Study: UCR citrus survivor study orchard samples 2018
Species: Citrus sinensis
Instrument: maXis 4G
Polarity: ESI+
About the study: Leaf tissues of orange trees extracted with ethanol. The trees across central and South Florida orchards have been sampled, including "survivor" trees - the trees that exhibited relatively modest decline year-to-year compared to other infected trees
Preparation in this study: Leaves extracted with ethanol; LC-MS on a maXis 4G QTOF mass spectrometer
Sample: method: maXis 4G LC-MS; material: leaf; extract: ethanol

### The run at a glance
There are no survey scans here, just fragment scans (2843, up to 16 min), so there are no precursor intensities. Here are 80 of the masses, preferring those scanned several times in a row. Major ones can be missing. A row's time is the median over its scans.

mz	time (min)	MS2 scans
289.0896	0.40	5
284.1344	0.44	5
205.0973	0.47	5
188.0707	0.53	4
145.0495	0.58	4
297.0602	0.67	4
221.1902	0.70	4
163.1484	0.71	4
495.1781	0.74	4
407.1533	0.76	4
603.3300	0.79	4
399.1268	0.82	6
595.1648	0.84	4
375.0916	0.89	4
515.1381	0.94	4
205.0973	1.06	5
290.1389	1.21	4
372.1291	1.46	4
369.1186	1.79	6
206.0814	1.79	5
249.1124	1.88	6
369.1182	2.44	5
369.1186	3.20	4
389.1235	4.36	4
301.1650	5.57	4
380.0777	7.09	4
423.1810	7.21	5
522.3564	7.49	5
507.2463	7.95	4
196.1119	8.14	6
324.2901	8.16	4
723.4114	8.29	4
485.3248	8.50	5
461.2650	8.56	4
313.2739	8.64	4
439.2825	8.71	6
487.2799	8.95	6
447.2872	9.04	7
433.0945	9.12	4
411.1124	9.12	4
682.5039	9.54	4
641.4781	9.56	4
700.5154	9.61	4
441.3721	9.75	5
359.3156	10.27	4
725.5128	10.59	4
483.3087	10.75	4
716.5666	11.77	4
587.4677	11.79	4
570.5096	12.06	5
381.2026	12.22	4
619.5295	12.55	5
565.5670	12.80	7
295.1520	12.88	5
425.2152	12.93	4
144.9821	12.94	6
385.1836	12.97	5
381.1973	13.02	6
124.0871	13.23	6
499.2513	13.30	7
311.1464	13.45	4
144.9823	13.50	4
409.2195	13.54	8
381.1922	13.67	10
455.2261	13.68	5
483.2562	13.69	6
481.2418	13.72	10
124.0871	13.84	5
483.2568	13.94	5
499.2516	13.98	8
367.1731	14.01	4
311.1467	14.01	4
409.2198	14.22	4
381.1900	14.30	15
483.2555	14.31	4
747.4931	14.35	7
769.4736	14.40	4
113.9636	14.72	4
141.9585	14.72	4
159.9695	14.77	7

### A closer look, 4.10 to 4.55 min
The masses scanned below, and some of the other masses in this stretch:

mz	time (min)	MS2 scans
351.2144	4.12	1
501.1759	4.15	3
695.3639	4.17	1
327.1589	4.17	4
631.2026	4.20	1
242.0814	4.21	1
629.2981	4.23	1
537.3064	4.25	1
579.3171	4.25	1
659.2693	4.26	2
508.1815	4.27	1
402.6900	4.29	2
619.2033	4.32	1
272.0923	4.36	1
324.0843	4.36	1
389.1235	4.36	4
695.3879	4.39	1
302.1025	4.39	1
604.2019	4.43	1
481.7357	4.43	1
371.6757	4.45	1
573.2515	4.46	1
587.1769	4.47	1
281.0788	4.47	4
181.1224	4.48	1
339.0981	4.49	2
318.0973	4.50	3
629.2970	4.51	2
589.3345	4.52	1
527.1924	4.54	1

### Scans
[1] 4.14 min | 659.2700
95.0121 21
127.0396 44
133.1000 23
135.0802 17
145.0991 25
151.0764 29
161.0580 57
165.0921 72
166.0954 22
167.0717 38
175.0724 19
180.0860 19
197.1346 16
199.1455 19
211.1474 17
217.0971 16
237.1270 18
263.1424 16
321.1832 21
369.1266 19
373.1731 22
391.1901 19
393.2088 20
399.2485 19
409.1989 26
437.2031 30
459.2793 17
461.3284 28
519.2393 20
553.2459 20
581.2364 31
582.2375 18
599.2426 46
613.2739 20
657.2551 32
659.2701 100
Fragments with one fitting formula: 127.0396 C6H7O3+, 95.0121 C5H3O2+.

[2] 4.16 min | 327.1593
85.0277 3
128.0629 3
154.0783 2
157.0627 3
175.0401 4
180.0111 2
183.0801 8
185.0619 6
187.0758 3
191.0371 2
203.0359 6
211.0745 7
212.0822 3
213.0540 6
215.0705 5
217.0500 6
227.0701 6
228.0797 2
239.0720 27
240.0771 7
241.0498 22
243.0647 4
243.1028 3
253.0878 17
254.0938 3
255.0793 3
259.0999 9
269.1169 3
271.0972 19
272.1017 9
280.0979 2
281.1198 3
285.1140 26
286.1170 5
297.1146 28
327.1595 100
Composition C20H23O4+; not identified further. This scan alone may not settle the call.

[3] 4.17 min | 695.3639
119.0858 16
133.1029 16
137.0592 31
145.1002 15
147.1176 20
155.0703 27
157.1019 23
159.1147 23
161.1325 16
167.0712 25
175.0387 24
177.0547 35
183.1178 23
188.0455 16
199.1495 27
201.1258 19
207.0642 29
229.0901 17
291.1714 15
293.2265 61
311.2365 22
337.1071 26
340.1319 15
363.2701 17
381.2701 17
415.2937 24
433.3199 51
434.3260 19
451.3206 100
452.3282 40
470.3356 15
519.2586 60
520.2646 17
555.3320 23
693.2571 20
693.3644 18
Ion formula probably C36H55O13+. Estimated probability 0.90.
Assigned peaks:
  555.3320 = C33H47O7+ loss of C3H8O6
  519.2586 = C28H39O9+ loss of C8H16O4
  452.3282 = C30H44O3+•
  451.3206 = C30H43O3+
  340.1319 = C20H20O5+•
  337.1071 = C20H17O5+
  311.2365 = C22H31O+
  293.2265 = C22H29+
  207.0642 = C11H11O4+
  183.1178 = C14H15+
  177.0547 = C10H9O3+
  175.0387 = C10H7O3+
  167.0712 = C9H11O3+
  161.1325 = C12H17+
  157.1019 = C12H13+
  155.0703 = C8H11O3+
  147.1176 = C11H15+
  145.1002 = C11H13+
  137.0592 = C8H9O2+
  119.0858 = C9H11+

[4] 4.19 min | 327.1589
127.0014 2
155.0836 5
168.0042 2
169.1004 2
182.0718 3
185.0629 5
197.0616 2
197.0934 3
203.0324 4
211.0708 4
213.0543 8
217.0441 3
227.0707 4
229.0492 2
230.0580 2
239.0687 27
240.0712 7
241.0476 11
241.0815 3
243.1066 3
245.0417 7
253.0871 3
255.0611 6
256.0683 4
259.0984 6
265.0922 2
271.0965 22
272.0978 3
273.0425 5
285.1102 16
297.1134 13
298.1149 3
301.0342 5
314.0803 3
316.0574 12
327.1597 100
Composition C20H23O4+; not identified further. This scan alone may not settle the call.

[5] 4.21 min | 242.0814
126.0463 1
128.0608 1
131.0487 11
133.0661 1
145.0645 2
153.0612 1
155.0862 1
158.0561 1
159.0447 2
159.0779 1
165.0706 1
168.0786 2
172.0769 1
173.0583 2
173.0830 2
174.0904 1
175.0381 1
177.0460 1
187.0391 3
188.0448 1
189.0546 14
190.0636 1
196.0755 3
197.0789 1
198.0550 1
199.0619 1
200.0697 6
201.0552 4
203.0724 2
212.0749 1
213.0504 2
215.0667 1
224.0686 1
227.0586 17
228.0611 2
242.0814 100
C14H12NO3+; most likely C14H11NO3 as [M+H]+. No structure assigned. Estimated probability 0.77.
Assigned peaks:
  242.0814 = C14H12NO3+ precursor
  227.0586 = C13H9NO3+•
  201.0552 = C12H9O3+ loss of C2H3N
  200.0697 = C12H10NO2+ loss of C2H2O
  198.0550 = C12H8NO2+ loss of C2H4O
  196.0755 = C13H10NO+ loss of CH2O2
  189.0546 = C11H9O3+ loss of C3H3N
  187.0391 = C11H7O3+ loss of C3H5N
  175.0381 = C10H7O3+ loss of C4H5N
  173.0830 = C11H11NO+•
  165.0706 = C13H9+ loss of CH3NO3
  159.0447 = C10H7O2+ loss of C4H5NO
  155.0862 = C12H11+ loss of C2HNO3
  145.0645 = C10H9O+ loss of C4H3NO2
  131.0487 = C9H7O+ loss of C5H5NO2

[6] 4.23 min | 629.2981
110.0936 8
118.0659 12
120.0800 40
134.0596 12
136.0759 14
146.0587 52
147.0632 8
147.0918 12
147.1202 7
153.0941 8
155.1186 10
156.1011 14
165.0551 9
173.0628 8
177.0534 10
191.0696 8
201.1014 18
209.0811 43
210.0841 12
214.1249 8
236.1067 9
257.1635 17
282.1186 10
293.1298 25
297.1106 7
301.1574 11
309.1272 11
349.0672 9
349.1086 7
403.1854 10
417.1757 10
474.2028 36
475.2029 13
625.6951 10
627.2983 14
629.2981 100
Ion formula probably C35H41N4O7+. This scan alone may not settle the call. Estimated probability 0.69.
Assigned peaks:
  629.2981 = C35H41N4O7+ precursor
  474.2028 = C27H28N3O5+ loss of C8H13NO2
  417.1757 = C20H25N4O6+
  403.1854 = C21H27N2O6+
  309.1272 = C23H17O+
  297.1106 = C16H15N3O3+•
  293.1298 = C18H17N2O2+
  236.1067 = C16H14NO+
  209.0811 = C11H13O4+
  201.1014 = C12H13N2O+
  191.0696 = C11H11O3+
  177.0534 = C8H7N3O2+•
  165.0551 = C9H9O3+
  156.1011 = C8H14NO2+
  155.1186 = C8H15N2O+
  147.0918 = C9H11N2+
  146.0587 = C7H6N4+•
  136.0759 = C8H10NO+
  134.0596 = C8H8NO+
  120.0800 = C8H10N+
  118.0659 = C8H8N+

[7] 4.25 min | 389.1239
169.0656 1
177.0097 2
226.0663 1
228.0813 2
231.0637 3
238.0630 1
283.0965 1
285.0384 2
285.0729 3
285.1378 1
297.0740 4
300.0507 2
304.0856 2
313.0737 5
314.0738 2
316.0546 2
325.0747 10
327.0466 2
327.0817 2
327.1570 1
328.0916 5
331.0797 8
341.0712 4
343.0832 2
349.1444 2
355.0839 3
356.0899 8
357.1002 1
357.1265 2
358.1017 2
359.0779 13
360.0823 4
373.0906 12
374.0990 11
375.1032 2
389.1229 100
Composition C20H21O8+; not identified further. This scan alone may not settle the call.

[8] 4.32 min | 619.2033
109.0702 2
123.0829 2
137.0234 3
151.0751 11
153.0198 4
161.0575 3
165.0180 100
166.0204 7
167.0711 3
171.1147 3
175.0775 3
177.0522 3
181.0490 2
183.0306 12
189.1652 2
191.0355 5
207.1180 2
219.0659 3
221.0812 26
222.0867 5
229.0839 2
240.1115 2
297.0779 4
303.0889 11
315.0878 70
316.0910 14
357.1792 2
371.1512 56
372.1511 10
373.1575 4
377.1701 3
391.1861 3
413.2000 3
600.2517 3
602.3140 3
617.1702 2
C30H35O14+; most likely C30H34O14 as [M+H]+. No structure assigned. Estimated probability 0.90.
Assigned peaks:
  315.0878 = C17H15O6+
  221.0812 = C12H13O4+
  165.0180 = C8H5O4+
  151.0751 = C9H11O2+

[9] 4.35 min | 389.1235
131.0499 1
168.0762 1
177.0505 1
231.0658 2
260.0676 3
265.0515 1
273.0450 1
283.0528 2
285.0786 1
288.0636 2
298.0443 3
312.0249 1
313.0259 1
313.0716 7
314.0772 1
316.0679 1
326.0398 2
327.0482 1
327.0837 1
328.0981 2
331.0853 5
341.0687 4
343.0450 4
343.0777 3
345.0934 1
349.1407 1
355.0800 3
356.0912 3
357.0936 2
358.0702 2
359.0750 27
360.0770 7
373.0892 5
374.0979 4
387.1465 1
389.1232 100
C20H21O8+; most likely C20H20O8 as [M+H]+. No structure assigned. Estimated probability 0.83.
Chance of each structure for C20H20O8 [M+H]+:
  COc1cc(OC)cc(-c2oc3cc(OC)c(O)c(OC)c3c(=O)c2OC)c1, p=0.08
  Artemetin, COc1ccc(-c2oc3cc(OC)c(OC)c(O)c3c(=O)c2OC)cc1OC, p=0.03
  not listed, p=0.89
Assigned peaks:
  389.1232 = C20H21O8+ precursor
  374.0979 = C19H18O8+•
  359.0750 = C18H15O8+ loss of C2H6
  355.0800 = C19H15O7+
  313.0716 = C17H13O6+ loss of C3H8O2
  260.0676 = C14H12O5+•
  231.0658 = C13H11O4+ loss of C7H10O4
  131.0499 = C9H7O+

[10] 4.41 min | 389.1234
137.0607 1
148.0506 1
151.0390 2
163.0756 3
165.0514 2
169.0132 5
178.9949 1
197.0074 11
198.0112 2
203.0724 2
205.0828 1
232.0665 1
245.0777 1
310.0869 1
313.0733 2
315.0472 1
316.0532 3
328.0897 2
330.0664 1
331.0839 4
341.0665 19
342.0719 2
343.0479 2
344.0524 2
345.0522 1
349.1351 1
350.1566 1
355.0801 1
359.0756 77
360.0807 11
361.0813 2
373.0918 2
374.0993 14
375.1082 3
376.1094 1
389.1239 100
C20H20O8, [M+H]+: 5-Demethylnobiletin or an isomer (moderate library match). COc1ccc(-c2cc(=O)c3c(O)c(OC)c(OC)c(OC)c3o2)cc1OC.
Assigned peaks:
  389.1239 = C20H21O8+ precursor
  374.0993 = C19H18O8+•
  373.0918 = C19H17O8+ loss of CH4
  359.0756 = C18H15O8+ loss of C2H6
  355.0801 = C19H15O7+
  341.0665 = C18H13O7+
  197.0074 = C8H5O6+ loss of C12H16O2
  169.0132 = C7H5O5+
  163.0756 = C10H11O2+

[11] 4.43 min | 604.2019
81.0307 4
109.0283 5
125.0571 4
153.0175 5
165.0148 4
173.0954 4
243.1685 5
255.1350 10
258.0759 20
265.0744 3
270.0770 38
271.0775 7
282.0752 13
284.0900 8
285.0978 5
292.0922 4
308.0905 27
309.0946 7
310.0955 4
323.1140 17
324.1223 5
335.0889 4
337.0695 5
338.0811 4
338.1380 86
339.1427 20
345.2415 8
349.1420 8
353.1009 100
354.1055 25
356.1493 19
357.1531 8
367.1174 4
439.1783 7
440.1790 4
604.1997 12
C29H34NO13+; most likely C29H33NO13 as [M+H]+. No structure assigned. Estimated probability 0.78.
Assigned peaks:
  604.1997 = C29H34NO13+ precursor
  367.1174 = C21H19O6+
  356.1493 = C20H22NO5+
  353.1009 = C20H17O6+
  349.1420 = C22H21O4+
  338.1380 = C20H20NO4+
  337.0695 = C19H13O6+
  324.1223 = C19H18NO4+
  323.1140 = C16H19O7+
  308.0905 = C18H14NO4+
  285.0978 = C13H17O7+
  282.0752 = C16H12NO4+
  270.0770 = C15H12NO4+
  258.0759 = C14H12NO4+
  153.0175 = C7H5O4+
  109.0283 = C6H5O2+

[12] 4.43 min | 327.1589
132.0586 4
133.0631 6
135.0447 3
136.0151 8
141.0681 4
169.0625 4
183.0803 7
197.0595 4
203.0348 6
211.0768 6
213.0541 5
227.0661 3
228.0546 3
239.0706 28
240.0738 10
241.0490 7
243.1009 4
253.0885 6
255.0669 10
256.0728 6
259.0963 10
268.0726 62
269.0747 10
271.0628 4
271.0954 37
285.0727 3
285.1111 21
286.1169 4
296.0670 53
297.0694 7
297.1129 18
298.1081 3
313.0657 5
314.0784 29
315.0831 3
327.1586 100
C20H23O4+; most likely C20H22O4 as [M+H]+. No structure assigned.

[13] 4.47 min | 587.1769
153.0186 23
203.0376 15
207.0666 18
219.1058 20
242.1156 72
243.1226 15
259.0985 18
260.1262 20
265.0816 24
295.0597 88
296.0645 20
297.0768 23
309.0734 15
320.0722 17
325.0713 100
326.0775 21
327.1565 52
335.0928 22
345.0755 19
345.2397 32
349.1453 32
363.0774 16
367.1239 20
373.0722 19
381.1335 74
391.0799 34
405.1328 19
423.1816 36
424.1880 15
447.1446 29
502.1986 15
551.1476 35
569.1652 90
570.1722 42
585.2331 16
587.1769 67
Ion formula probably C29H31O13+. Estimated probability 0.63.
Assigned peaks:
  587.1769 = C29H31O13+ precursor
  570.1722 = C29H30O12+•
  569.1652 = C29H29O12+ loss of H2O
  447.1446 = C26H23O7+ loss of C3H8O6
  423.1816 = C25H27O6+ loss of C4H4O7
  405.1328 = C24H21O6+ loss of C5H10O7
  391.0799 = C22H15O7+ loss of C7H16O6
  381.1335 = C22H21O6+
  367.1239 = C14H23O11+
  345.0755 = C21H13O5+
  335.0928 = C20H15O5+
  325.0713 = C18H13O6+
  320.0722 = C12H16O10+•
  297.0768 = C17H13O5+
  295.0597 = C17H11O5+
  243.1226 = C12H19O5+
  242.1156 = C12H18O5+•
  153.0186 = C7H5O4+

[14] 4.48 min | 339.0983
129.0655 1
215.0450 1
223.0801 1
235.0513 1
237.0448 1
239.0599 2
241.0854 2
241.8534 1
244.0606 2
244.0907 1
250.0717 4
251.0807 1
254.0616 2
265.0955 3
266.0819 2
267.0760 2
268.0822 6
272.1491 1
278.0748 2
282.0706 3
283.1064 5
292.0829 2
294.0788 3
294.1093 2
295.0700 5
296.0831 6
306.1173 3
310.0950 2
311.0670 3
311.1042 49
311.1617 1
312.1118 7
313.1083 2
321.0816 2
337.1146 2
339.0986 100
Ion formula probably C18H15N2O5+. Estimated probability 0.87.
Chance of each structure:
  minocromil, CCCc1c2nc(C(=O)O)cc(NC)c2cc2c(=O)cc(C(=O)O)oc12 as [M+H-H2O]+, p=0.24
  COc1cc(-c2cnc3cc4c(cc3c2N)OCO4)c(C=O)cc1O as [M+H]+, p=0.06
  not listed, p=0.70
Assigned peaks:
  339.0986 = C18H15N2O5+ precursor
  311.1042 = C17H15N2O4+ loss of CO
  311.0670 = C16H11N2O5+ loss of C2H4
  295.0700 = C16H11N2O4+ loss of C2H4O
  283.1064 = C16H15N2O3+ loss of C2O2
  267.0760 = C15H11N2O3+ loss of C3H4O2
  250.0717 = C12H12NO5+ loss of C6H3N
  244.0606 = C13H10NO4+ loss of C5H5NO

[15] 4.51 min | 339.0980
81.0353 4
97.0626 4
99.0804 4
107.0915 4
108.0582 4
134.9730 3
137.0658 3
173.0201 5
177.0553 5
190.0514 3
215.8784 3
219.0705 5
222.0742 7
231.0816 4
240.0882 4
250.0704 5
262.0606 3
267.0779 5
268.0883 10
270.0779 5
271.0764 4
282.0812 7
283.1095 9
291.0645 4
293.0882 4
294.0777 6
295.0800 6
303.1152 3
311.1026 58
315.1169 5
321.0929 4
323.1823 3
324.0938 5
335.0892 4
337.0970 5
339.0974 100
Ion formula probably C18H15N2O5+. Estimated probability 0.60.
Assigned peaks:
  339.0974 = C18H15N2O5+ precursor
  311.1026 = C17H15N2O4+ loss of CO
  250.0704 = C12H12NO5+ loss of C6H3N
  231.0816 = C17H11O+ loss of CH4N2O4
  177.0553 = C10H9O3+ loss of C8H6N2O2
  173.0201 = C5H5N2O5+ loss of C13H10

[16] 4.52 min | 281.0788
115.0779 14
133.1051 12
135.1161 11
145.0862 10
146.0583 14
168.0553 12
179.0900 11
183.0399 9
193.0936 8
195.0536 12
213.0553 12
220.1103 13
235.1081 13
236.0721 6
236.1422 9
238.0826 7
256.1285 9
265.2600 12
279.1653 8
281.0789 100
Ion formula probably C15H14NaO4+. This scan alone may not settle the call.

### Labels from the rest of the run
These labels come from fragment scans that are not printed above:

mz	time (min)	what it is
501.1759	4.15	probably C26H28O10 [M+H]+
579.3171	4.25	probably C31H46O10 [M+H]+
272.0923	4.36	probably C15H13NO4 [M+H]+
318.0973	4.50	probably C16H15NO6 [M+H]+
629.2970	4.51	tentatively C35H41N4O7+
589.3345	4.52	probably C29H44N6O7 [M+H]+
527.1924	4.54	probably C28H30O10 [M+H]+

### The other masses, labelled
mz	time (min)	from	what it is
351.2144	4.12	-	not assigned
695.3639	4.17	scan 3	tentatively C36H55O13+
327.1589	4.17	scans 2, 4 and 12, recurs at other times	probably C20H22O4 [M+H]+ (perhaps background, or a peak's tail)
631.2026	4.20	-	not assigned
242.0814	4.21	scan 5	probably C14H11NO3 [M+H]+
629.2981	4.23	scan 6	tentatively C35H41N4O7+
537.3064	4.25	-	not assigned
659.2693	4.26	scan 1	not assigned
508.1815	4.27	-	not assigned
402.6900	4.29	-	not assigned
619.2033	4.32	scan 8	probably C30H34O14 [M+H]+
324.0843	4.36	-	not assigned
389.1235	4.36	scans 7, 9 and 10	tentatively 5-Demethylnobiletin or an isomer, C20H20O8 [M+H]+
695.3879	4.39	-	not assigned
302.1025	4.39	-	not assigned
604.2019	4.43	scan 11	probably C29H33NO13 [M+H]+
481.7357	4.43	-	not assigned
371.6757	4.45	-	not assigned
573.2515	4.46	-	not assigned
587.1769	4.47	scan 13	tentatively C29H31O13+
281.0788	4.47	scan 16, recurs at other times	tentatively C15H14NaO4+ (perhaps background, or a peak's tail)
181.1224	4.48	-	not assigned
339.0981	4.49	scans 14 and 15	tentatively C18H15N2O5+